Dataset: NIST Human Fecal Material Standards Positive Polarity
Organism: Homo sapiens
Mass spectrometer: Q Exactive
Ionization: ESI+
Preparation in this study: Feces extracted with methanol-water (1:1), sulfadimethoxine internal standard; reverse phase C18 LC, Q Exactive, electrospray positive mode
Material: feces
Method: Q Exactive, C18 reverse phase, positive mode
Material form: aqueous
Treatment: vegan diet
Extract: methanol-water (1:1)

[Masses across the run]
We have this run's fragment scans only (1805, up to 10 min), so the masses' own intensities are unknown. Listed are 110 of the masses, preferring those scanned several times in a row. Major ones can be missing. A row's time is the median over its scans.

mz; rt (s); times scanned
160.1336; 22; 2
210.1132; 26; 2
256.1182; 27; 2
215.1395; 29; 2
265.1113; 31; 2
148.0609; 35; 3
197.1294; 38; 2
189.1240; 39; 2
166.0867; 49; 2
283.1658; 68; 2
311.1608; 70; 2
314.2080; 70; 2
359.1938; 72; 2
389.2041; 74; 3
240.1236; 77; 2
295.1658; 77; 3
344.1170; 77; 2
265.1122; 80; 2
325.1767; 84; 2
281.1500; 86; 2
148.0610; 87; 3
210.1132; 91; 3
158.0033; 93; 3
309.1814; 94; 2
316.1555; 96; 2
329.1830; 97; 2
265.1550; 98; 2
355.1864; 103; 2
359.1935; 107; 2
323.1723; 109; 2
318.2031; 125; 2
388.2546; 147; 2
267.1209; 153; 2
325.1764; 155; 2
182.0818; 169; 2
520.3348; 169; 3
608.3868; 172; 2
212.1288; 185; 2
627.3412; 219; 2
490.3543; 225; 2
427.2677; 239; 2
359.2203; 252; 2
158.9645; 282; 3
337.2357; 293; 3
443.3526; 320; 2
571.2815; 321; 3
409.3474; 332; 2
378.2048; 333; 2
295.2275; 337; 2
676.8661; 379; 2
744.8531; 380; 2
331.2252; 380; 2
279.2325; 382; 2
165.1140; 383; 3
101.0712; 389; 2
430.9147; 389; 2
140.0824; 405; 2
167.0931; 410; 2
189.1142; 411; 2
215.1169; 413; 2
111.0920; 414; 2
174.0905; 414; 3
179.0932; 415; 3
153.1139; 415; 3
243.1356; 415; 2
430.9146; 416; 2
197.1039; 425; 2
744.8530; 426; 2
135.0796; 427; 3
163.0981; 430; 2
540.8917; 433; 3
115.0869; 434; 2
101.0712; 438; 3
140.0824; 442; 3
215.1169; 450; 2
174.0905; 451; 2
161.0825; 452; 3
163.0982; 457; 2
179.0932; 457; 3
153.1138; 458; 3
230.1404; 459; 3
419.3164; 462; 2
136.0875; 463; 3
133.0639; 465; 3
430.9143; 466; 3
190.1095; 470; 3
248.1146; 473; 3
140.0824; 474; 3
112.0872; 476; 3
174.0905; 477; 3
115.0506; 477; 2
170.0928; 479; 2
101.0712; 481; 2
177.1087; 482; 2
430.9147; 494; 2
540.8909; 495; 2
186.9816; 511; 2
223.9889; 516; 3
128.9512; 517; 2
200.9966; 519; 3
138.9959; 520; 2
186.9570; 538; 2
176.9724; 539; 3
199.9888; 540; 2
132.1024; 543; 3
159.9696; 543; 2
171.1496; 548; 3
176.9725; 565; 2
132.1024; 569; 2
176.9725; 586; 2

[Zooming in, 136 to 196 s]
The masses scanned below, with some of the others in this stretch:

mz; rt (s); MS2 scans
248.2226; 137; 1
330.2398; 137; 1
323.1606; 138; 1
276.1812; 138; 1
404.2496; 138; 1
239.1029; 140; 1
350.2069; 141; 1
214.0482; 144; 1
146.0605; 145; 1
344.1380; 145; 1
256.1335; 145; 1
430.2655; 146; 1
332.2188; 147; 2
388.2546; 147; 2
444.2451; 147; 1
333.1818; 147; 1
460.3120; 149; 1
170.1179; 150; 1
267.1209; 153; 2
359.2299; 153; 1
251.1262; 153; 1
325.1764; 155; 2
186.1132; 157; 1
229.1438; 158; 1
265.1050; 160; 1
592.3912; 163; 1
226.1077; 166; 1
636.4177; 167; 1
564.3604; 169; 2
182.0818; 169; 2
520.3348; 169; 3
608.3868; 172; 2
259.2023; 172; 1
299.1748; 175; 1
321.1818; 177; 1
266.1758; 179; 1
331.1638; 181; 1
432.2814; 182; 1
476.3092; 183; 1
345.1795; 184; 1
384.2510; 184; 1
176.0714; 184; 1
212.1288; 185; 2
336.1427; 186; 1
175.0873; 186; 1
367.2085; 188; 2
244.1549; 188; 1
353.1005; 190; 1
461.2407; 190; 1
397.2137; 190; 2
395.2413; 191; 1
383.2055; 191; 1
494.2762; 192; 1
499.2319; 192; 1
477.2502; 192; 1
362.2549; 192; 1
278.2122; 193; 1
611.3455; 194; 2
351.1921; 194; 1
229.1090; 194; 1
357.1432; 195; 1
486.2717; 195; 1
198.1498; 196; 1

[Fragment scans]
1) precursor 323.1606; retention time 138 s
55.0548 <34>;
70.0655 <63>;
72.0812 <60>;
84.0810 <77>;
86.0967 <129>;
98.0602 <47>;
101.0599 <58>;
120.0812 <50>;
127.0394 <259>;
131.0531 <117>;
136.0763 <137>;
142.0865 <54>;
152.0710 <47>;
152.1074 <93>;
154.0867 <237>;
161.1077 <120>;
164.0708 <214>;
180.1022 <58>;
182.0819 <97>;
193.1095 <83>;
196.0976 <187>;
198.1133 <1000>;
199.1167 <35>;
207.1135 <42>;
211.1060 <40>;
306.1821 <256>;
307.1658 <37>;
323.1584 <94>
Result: Best ion formula, uncertain: C16H23N2O5+. (p = 0.86).
Assigned peaks: 323.1584 = precursor | 207.1135 = C11H15N2O2+ | 198.1133 = C10H16NO3+ | 196.0976 = C10H14NO3+ | 182.0819 = C9H12NO3+ | 180.1022 = C10H14NO2+ | 164.0708 = C9H10NO2+ | 161.1077 = C10H13N2+ | 154.0867 = C8H12NO2+ | 152.1074 = C9H14NO+ | 152.0710 = C8H10NO2+ | 142.0865 = C7H12NO2+ | 136.0763 = C8H10NO+ | 127.0394 = C6H7O3+ | 120.0812 = C8H10N+ | 101.0599 = C5H9O2+ | 98.0602 = C5H8NO+ | 86.0967 = C5H12N+ | 84.0810 = C5H10N+ | 72.0812 = C4H10N+ | 70.0655 = C4H8N+

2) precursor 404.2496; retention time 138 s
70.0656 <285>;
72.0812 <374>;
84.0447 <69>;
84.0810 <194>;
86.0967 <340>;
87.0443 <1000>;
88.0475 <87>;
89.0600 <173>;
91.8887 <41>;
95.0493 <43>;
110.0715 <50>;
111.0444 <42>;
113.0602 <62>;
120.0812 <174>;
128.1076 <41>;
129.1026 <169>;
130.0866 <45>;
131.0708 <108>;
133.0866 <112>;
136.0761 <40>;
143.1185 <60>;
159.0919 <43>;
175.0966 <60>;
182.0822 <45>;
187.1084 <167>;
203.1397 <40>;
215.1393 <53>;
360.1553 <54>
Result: Small ions: 143.1185 C7H15N2O+, 133.0866 C6H13O3+, 131.0708 C6H11O3+, 129.1026 C6H13N2O+, 120.0812 C8H10N+, 113.0602 C6H9O2+, 110.0715 C5H8N3+, 89.0600 C4H9O2+, 87.0443 C4H7O2+, 86.0967 C5H12N+, 84.0810 C5H10N+, 84.0447 C4H6NO+, 72.0812 C4H10N+, 70.0656 C4H8N+. Often a marker: 120.0812 (phenylalanine immonium), 89.0600 (polyethylene glycol unit), 84.0810 (lysine or pipecolate immonium); isomers are possible.

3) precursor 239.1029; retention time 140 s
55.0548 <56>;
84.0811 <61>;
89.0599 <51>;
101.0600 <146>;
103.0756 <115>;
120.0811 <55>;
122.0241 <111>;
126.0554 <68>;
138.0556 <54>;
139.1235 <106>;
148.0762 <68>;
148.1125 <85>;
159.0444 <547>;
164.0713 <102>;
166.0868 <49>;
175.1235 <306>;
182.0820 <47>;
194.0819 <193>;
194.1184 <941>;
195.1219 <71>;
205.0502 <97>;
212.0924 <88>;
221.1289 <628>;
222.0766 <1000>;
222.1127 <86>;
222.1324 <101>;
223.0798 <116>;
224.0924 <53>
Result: Ion formula C11H15N2O4+; adduct and structure open. (p = 0.98).
Assigned peaks: 222.0766 = C11H12NO4+ (NH3 lost) | 212.0924 = C10H14NO4+ (HCN lost) | 194.0819 = C10H12NO3+ (CH3NO lost) | 182.0820 = C9H12NO3+ (C2H3NO lost) | 166.0868 = C9H12NO2+ (C2H3NO2 lost) | 164.0713 = C9H10NO2+ (C2H5NO2 lost) | 159.0444 = C10H7O2+ | 148.1125 = C10H14N+ (CHNO4 lost) | 148.0762 = C9H10NO+ (C2H5NO3 lost) | 139.1235 = C8H15N2+ (C3O4 lost) | 138.0556 = C7H8NO2+ | 126.0554 = C6H8NO2+ | 122.0241 = C6H4NO2+ | 120.0811 = C8H10N+ | 103.0756 = C5H11O2+ | 101.0600 = C5H9O2+ | 89.0599 = C4H9O2+ | 84.0811 = C5H10N+ | 55.0548 = C4H7+

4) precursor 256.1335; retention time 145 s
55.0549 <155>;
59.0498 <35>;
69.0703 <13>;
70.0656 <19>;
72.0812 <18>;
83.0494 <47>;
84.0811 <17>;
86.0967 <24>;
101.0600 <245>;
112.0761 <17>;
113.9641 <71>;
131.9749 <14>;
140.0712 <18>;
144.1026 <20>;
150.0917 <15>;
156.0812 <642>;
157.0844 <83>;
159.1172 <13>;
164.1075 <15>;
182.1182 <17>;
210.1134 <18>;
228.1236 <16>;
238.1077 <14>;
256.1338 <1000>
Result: Ion C16H18NO2+, likely [M]+ of C16H18NO2; structure open. (p = 0.91). Likely class: Pyridines and derivatives.
Structure candidates for C16H18NO2 [M]+, most likely first: O=C(O)CCCC[n+]1ccc(-c2ccccc2)cc1 (in silico), p=0.18 | O=C(O)CCCC[n+]1cccc(-c2ccccc2)c1 (in silico), p=0.03 | something else, p=0.79
Assigned peaks: 256.1338 = precursor | 156.0812 = C11H10N+ | 101.0600 = C5H9O2+ | 83.0494 = C5H7O+ | 59.0498 = C3H7O+ | 55.0549 = C4H7+

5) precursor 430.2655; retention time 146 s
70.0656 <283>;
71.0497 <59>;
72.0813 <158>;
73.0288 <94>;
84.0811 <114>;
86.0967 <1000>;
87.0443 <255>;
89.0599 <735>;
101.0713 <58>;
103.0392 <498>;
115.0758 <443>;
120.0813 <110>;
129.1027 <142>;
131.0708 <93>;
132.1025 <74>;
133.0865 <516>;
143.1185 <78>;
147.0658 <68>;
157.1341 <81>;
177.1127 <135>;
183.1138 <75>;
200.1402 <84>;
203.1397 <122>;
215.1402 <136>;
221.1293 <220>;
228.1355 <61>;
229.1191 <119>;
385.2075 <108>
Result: Ion formula C18H40NO10+; adduct and structure open. (p = 0.96).
Assigned peaks: 385.2075 = C16H33O10+ (C2H7N lost) | 177.1127 = C8H17O4+ | 147.0658 = C6H11O4+ | 133.0865 = C6H13O3+ | 131.0708 = C6H11O3+ | 115.0758 = C6H11O2+ | 103.0392 = C4H7O3+ | 89.0599 = C4H9O2+ | 87.0443 = C4H7O2+ | 73.0288 = C3H5O2+ | 71.0497 = C4H7O+

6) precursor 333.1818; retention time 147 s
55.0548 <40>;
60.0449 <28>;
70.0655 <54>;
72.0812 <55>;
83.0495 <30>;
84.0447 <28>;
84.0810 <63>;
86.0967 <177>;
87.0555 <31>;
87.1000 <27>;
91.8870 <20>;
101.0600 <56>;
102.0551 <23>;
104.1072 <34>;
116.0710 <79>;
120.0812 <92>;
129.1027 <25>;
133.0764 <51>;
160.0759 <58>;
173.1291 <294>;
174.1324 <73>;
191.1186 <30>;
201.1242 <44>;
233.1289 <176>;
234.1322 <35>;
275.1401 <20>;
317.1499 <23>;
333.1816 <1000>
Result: Formula only (level 4): C18H24N2O4, [M+H]+.
Assigned peaks: 333.1816 = precursor | 317.1499 = C17H21N2O4+ (CH4 lost) | 275.1401 = C15H19N2O3+ (C3H6O lost) | 233.1289 = C13H17N2O2+ | 201.1242 = C9H17N2O3+ | 191.1186 = C11H15N2O+ | 173.1291 = C8H17N2O2+ | 160.0759 = C10H10NO+ | 133.0764 = C8H9N2+ | 129.1027 = C6H13N2O+ | 120.0812 = C8H10N+ | 116.0710 = C5H10NO2+ | 104.1072 = C5H14NO+ | 102.0551 = C4H8NO2+ | 101.0600 = C5H9O2+ | 87.0555 = C3H7N2O+ | 86.0967 = C5H12N+ | 84.0810 = C5H10N+ | 84.0447 = C4H6NO+ | 83.0495 = C5H7O+ | 72.0812 = C4H10N+ | 70.0655 = C4H8N+ | 60.0449 = C2H6NO+ | 55.0548 = C4H7+

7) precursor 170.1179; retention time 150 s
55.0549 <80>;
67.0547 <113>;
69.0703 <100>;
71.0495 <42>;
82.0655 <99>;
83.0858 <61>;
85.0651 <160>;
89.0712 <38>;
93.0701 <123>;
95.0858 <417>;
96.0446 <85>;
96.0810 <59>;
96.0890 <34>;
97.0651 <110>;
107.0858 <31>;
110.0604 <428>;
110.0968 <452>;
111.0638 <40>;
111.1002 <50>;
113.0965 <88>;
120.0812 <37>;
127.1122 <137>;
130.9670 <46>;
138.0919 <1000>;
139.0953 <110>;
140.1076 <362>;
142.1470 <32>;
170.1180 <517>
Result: Ion formula C9H16NO2+; adduct and structure open. (p = 1.00).
Assigned peaks: 170.1180 = precursor | 140.1076 = C8H14NO+ (CH2O lost) | 138.0919 = C8H12NO+ (CH4O lost) | 127.1122 = C8H15O+ (HNCO lost) | 113.0965 = C7H13O+ (C2H3NO lost) | 110.0968 = C7H12N+ (C2H4O2 lost) | 110.0604 = C6H8NO+ (C3H8O lost) | 97.0651 = C6H9O+ (C3H7NO lost) | 96.0810 = C6H10N+ (C3H6O2 lost) | 96.0446 = C5H6NO+ (C4H10O lost) | 95.0858 = C7H11+ (C2H5NO2 lost) | 93.0701 = C7H9+ (C2H7NO2 lost) | 85.0651 = C5H9O+ (C4H7NO lost) | 83.0858 = C6H11+ (C3H5NO2 lost) | 82.0655 = C5H8N+ (C4H8O2 lost) | 71.0495 = C4H7O+ (C5H9NO lost) | 69.0703 = C5H9+ | 67.0547 = C5H7+ | 55.0549 = C4H7+

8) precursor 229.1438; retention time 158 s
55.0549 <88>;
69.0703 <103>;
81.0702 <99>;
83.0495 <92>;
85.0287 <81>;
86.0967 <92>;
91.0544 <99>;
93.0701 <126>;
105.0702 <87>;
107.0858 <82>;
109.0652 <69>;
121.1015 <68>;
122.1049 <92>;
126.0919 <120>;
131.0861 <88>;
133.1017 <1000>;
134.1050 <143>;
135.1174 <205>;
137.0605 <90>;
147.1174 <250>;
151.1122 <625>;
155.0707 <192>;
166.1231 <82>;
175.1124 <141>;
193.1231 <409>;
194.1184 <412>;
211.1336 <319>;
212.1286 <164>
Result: Ion C12H21O4+, likely [M+H]+ of C12H20O4; structure open. (p = 0.91).
Structure candidates for C12H20O4 [M+H]+, most likely first: 11-hydroxy-9,10-dihydrojasmonic acid, CC(O)CCCC1C(=O)CCC1CC(=O)O, p=0.09 | 12-hydroxy-9,10-dihydrojasmonic acid, O=C(O)CC1CCC(=O)C1CCCCCO, p=0.06 | CCC(O)CCC1C(=O)CCC1CC(=O)O (in silico), p=0.03 | something else, p=0.82
Assigned peaks: 211.1336 = C12H19O3+ (H2O lost) | 193.1231 = C12H17O2+ (2 H2O lost) | 175.1124 = C12H15O+ (3 H2O lost) | 155.0707 = C8H11O3+ (C4H10O lost) | 151.1122 = C10H15O+ (C2H6O3 lost) | 147.1174 = C11H15+ | 135.1174 = C10H15+ (C2H6O4 lost) | 133.1017 = C10H13+ | 131.0861 = C10H11+ | 121.1015 = C9H13+ | 109.0652 = C7H9O+ | 107.0858 = C8H11+ | 105.0702 = C8H9+ | 93.0701 = C7H9+ | 91.0544 = C7H7+ | 85.0287 = C4H5O2+ | 83.0495 = C5H7O+ | 81.0702 = C6H9+ | 69.0703 = C5H9+ | 55.0549 = C4H7+

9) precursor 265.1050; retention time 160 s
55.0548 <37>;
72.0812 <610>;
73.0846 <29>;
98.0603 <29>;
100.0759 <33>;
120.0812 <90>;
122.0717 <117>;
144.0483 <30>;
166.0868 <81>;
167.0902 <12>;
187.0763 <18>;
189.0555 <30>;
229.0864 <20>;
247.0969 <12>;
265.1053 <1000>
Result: Best formula C10H12N6O3 as [M+H]+; not identified further.
Assigned peaks: 265.1053 = precursor | 122.0717 = C6H8N3+ | 100.0759 = C5H10NO+ | 98.0603 = C5H8NO+ | 72.0812 = C4H10N+ | 55.0548 = C4H7+

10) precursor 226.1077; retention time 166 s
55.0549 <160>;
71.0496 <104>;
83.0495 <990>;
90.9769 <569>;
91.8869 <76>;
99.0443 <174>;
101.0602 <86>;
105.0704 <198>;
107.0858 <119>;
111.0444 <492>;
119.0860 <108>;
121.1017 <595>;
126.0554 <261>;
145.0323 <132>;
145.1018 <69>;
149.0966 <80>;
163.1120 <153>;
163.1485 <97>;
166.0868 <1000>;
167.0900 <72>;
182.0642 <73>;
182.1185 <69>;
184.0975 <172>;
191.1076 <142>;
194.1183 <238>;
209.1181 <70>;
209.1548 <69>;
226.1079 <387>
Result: Best ion formula, uncertain: C11H16NO4+. (p = 0.80).
Assigned peaks: 226.1079 = precursor | 184.0975 = C9H14NO3+ (C2H2O lost) | 182.1185 = C10H16NO2+ (CO2 lost) | 166.0868 = C9H12NO2+ (C2H4O2 lost) | 149.0966 = C10H13O+ (CH3NO3 lost) | 126.0554 = C6H8NO2+ | 121.1017 = C9H13+ | 119.0860 = C9H11+ | 111.0444 = C6H7O2+ | 107.0858 = C8H11+ | 105.0704 = C8H9+ | 101.0602 = C5H9O2+ | 99.0443 = C5H7O2+ | 83.0495 = C5H7O+ | 71.0496 = C4H7O+ | 55.0549 = C4H7+

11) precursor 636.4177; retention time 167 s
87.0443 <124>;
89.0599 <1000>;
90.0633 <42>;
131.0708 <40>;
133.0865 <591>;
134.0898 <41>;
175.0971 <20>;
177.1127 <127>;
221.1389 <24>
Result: Ion C28H62NO14+, likely [M+NH4]+ of C28H58O14; structure open. (p = 0.94). Likely class: Organooxygen compounds.
Structure candidates for C28H58O14 [M+NH4]+, most likely first: CCOCCOCCOCCOCCOCCOCCOCCOCCOCCOCCOCCOCCOCCO, p=0.19 | OCCOCCOCCOCCOCCOCCOCCCCOCCOCCOCCOCCOCCOCCO (in silico), p=0.13 | something else, p=0.68
Assigned peaks: 177.1127 = C8H17O4+ | 133.0865 = C6H13O3+ | 89.0599 = C4H9O2+ | 87.0443 = C4H7O2+

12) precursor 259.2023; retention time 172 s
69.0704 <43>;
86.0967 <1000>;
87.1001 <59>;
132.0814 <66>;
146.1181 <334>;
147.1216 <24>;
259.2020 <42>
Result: Ion C13H27N2O3+, likely [M+H]+ of C13H26N2O3; structure open. (p = 1.00). Likely class: Carboxylic acids and derivatives.
Assigned peaks: 259.2020 = precursor | 146.1181 = C7H16NO2+ | 132.0814 = C9H10N+ | 86.0967 = C5H12N+ | 69.0704 = C5H9+

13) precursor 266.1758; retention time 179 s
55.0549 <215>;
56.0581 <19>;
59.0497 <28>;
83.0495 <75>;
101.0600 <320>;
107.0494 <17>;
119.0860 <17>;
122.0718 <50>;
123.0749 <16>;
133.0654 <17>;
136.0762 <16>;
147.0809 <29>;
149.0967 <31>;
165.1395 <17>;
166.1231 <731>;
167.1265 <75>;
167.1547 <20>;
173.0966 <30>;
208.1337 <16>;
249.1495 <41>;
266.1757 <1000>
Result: Ion formula C15H24NO3+; adduct and structure open. (p = 0.98).
Assigned peaks: 266.1757 = precursor | 249.1495 = C15H21O3+ (NH3 lost) | 173.0966 = C12H13O+ | 166.1231 = C10H16NO+ | 149.0967 = C10H13O+ | 101.0600 = C5H9O2+ | 83.0495 = C5H7O+ | 55.0549 = C4H7+

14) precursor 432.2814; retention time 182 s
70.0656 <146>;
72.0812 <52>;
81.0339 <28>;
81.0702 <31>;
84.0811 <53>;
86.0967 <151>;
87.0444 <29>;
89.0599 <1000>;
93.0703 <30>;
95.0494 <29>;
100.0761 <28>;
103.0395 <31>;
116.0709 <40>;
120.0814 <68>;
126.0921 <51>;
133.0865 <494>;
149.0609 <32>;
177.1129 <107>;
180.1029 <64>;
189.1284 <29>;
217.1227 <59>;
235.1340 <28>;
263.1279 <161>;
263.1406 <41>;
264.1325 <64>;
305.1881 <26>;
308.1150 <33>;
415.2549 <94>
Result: Likely Nonaethylene glycol, OCCOCCOCCOCCOCCOCCOCCOCCOCCO (C18H38O10, [M+NH4]+). (p = 0.79). Likely class: Organooxygen compounds.
Structure candidates for C18H38O10 [M+NH4]+, most likely first: Nonaethylene glycol, OCCOCCOCCOCCOCCOCCOCCOCCOCCO, p=0.79 | something else, p=0.21
Assigned peaks: 415.2549 = C18H39O10+ (NH3 lost) | 217.1227 = C14H17O2+ | 180.1029 = C10H14NO2+ | 177.1129 = C8H17O4+ (piece *CCOCCOCCOCCO) | 133.0865 = C6H13O3+ (piece *CCOCCOCCO) | 89.0599 = C4H9O2+ (piece *CCOCCO)

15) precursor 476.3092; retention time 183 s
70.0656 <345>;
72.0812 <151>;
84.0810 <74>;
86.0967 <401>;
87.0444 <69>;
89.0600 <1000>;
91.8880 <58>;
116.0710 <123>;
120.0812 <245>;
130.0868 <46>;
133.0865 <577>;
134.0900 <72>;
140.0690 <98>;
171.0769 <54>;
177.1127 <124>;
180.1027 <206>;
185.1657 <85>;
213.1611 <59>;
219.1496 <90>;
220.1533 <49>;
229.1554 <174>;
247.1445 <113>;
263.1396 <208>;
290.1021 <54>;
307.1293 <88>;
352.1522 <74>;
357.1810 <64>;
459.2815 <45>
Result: Best ion formula, uncertain: C20H46NO11+. This scan alone may not settle the call. (p = 0.59).
Assigned peaks: 459.2815 = C20H43O11+ (NH3 lost) | 180.1027 = C10H14NO2+ | 177.1127 = C8H17O4+ | 133.0865 = C6H13O3+ | 89.0600 = C4H9O2+ | 87.0444 = C4H7O2+

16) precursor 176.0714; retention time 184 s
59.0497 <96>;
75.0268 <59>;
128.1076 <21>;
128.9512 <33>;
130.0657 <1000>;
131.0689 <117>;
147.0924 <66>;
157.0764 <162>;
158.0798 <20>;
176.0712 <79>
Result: Ion C10H10NO2+, likely [M+H]+ of C10H9NO2; structure open. (p = 0.87).
Assigned peaks: 176.0712 = precursor | 130.0657 = C9H8N+ (CH2O2 lost)

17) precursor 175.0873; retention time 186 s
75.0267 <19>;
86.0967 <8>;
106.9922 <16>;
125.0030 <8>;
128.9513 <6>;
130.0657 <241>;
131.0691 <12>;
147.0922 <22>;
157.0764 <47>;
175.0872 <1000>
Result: Ion C10H11N2O+, likely [M+H]+ of C10H10N2O; structure open. (p = 0.95).
Structure candidates for C10H10N2O [M+H]+, most likely first: 2-amino-1-(1H-indol-3-yl)ethanone, NCC(=O)c1c[nH]c2ccccc12, p=0.16 | something else, p=0.84
Assigned peaks: 175.0872 = precursor | 157.0764 = C10H9N2+ (H2O lost) | 147.0922 = C9H11N2+ (CO lost) | 130.0657 = C9H8N+ (CH3NO lost)

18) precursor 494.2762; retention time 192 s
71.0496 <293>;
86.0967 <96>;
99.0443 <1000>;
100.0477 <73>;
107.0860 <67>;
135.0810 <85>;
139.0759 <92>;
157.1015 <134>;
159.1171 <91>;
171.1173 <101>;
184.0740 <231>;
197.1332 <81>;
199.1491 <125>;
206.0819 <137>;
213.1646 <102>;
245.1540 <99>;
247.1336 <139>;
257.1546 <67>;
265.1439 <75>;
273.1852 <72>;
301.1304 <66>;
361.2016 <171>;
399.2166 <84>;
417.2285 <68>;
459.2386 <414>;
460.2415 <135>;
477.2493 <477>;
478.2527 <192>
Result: Ion C26H40NO8+, likely [M+NH4]+ of C26H36O8; structure open. (p = 0.97).
Assigned peaks: 477.2493 = C26H37O8+ (NH3 lost) | 459.2386 = C26H35O7+ (H2O + NH3 lost) | 417.2285 = C24H33O6+ (C2H7NO2 lost) | 361.2016 = C21H29O5+ | 273.1852 = C18H25O2+ | 265.1439 = C15H21O4+ | 257.1546 = C17H21O2+ | 247.1336 = C15H19O3+ | 245.1540 = C16H21O2+ | 213.1646 = C16H21+ | 206.0819 = C11H12NO3+ | 199.1491 = C15H19+ | 197.1332 = C15H17+ | 171.1173 = C13H15+ | 159.1171 = C12H15+ | 157.1015 = C12H13+ | 139.0759 = C8H11O2+ | 135.0810 = C9H11O+ | 107.0860 = C8H11+ | 99.0443 = C5H7O2+ | 71.0496 = C4H7O+

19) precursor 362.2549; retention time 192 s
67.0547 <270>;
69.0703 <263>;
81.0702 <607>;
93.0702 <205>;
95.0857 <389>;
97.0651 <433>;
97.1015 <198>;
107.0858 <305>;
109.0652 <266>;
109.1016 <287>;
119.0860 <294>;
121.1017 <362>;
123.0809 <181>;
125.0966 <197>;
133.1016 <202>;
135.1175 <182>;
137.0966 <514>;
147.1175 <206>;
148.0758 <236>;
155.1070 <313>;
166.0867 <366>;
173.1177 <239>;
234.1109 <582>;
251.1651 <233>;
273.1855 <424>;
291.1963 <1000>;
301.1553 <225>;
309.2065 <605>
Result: Ion formula C18H36NO6+; adduct and structure open. (p = 1.00).
Assigned peaks: 309.2065 = C18H29O4+ (2 H2O + NH3 lost) | 291.1963 = C18H27O3+ | 273.1855 = C18H25O2+ | 251.1651 = C15H23O3+ | 173.1177 = C9H17O3+ | 166.0867 = C9H12NO2+ | 155.1070 = C9H15O2+ | 147.1175 = C11H15+ | 137.0966 = C9H13O+ | 135.1175 = C10H15+ | 133.1016 = C10H13+ | 125.0966 = C8H13O+ | 123.0809 = C8H11O+ | 121.1017 = C9H13+ | 119.0860 = C9H11+ | 109.1016 = C8H13+ | 109.0652 = C7H9O+ | 107.0858 = C8H11+ | 97.1015 = C7H13+ | 97.0651 = C6H9O+ | 95.0857 = C7H11+ | 93.0702 = C7H9+ | 81.0702 = C6H9+ | 69.0703 = C5H9+ | 67.0547 = C5H7+

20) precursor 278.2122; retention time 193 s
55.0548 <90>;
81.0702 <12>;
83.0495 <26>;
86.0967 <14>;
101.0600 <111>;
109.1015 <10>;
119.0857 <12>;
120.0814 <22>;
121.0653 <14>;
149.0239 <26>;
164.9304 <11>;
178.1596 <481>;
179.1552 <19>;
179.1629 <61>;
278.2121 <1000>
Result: Ion formula C17H28NO2+; adduct and structure open. (p = 1.00).
Assigned peaks: 278.2121 = precursor | 178.1596 = C12H20N+ | 120.0814 = C8H10N+ | 101.0600 = C5H9O2+ | 83.0495 = C5H7O+ | 55.0548 = C4H7+

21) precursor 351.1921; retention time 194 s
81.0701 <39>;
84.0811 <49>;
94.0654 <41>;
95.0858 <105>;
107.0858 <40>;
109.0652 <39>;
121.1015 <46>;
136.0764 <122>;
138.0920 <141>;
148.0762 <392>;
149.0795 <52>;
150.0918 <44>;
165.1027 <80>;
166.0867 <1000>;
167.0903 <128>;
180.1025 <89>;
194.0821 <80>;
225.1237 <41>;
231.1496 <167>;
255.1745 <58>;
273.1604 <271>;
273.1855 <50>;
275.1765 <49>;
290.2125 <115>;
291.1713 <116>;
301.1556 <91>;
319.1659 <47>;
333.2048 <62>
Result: Best ion formula, uncertain: C18H27N2O5+. (p = 0.64).
Assigned peaks: 319.1659 = C17H23N2O4+ (CH4O lost) | 301.1556 = C17H21N2O3+ | 291.1713 = C16H23N2O3+ (C2H4O2 lost) | 275.1765 = C16H23N2O2+ (C2H4O3 lost) | 273.1604 = C16H21N2O2+ (C2H6O3 lost) | 231.1496 = C14H19N2O+ | 225.1237 = C11H17N2O3+ | 194.0821 = C10H12NO3+ | 180.1025 = C10H14NO2+ | 166.0867 = C9H12NO2+ | 165.1027 = C9H13N2O+ | 150.0918 = C9H12NO+ | 148.0762 = C9H10NO+ | 138.0920 = C8H12NO+ | 136.0764 = C8H10NO+ | 121.1015 = C9H13+ | 107.0858 = C8H11+ | 95.0858 = C7H11+ | 94.0654 = C6H8N+ | 84.0811 = C5H10N+

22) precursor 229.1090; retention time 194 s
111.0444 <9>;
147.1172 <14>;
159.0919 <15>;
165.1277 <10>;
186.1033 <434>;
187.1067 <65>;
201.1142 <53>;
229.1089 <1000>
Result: Ion C12H13N4O+, likely [M+H]+ of C12H12N4O; structure open. (p = 0.72).
Structure candidates for C12H12N4O [M+H]+, most likely first: CC1(C)CC2(C)OC(=N)C1(C#N)C2(C#N)C#N, p=0.39 | something else, p=0.61
Assigned peaks: 229.1089 = precursor | 201.1142 = C11H13N4+ (CO lost) | 186.1033 = C11H12N3+ (HNCO lost)

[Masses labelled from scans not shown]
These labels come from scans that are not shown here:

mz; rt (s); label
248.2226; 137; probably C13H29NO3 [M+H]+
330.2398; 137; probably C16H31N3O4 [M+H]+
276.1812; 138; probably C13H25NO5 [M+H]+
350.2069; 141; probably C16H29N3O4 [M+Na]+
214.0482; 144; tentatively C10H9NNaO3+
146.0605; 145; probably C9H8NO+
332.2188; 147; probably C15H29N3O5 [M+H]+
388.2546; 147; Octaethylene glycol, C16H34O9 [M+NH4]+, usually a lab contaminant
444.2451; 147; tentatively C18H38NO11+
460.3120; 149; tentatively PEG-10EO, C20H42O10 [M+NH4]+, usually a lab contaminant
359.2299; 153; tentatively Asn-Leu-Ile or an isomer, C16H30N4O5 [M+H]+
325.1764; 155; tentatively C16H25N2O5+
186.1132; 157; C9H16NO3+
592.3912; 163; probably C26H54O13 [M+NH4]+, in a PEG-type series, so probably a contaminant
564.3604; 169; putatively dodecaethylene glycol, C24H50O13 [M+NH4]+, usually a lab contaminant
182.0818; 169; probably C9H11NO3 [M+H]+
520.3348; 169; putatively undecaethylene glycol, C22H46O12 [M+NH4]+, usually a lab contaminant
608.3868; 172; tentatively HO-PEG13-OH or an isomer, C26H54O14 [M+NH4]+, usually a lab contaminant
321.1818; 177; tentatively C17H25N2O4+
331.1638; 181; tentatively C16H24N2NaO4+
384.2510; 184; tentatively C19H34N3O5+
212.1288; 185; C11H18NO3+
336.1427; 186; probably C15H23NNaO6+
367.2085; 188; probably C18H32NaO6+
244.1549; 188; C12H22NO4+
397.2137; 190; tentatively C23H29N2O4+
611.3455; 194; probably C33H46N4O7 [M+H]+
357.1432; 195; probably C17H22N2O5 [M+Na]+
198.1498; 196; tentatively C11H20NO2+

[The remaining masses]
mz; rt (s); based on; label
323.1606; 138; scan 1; tentatively C16H23N2O5+
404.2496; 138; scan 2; unknown
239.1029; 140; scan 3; C11H15N2O4+
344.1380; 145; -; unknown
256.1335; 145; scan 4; probably C16H18NO2 [M]+
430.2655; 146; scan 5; C18H40NO10+
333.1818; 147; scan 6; probably C18H24N2O4 [M+H]+
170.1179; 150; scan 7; C9H16NO2+
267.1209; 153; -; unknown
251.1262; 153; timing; probably [M+Na]+ of the molecule that gives 229.1438 (C12H20O4)
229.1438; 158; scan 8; probably C12H20O4 [M+H]+
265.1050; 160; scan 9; probably C10H12N6O3 [M+H]+
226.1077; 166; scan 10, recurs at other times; tentatively C11H16NO4+ (perhaps background, or a peak's tail)
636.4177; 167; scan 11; probably C28H58O14 [M+NH4]+, in a PEG-type series, so probably a contaminant
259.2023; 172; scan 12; probably C13H26N2O3 [M+H]+
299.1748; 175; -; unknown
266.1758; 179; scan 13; C15H24NO3+
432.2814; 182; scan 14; likely Nonaethylene glycol, C18H38O10 [M+NH4]+, usually a lab contaminant
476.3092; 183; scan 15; tentatively C20H46NO11+, in a PEG-type series, so probably a contaminant
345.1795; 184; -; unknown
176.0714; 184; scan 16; probably C10H9NO2 [M+H]+
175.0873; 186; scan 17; probably C10H10N2O [M+H]+
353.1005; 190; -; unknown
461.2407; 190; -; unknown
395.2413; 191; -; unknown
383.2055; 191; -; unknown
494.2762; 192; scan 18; probably C26H36O8 [M+NH4]+
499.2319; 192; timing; probably [M+Na]+ of the molecule that gives 494.2762 (C26H36O8)
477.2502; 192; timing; probably [M+H]+ of the molecule that gives 494.2762 (C26H36O8)
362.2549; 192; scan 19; C18H36NO6+
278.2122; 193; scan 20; C17H28NO2+
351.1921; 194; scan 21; tentatively C18H27N2O5+
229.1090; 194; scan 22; probably C12H12N4O [M+H]+
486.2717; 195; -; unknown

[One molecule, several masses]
- At 158 s, 2 masses probably come from one molecule, C12H20O4: 229.1438 [M+H]+ and 251.1262 [M+Na]+.
- At 192 s, 3 masses probably come from one molecule, C26H36O8: 494.2762 [M+NH4]+, 477.2502 [M+H]+ and 499.2319 [M+Na]+.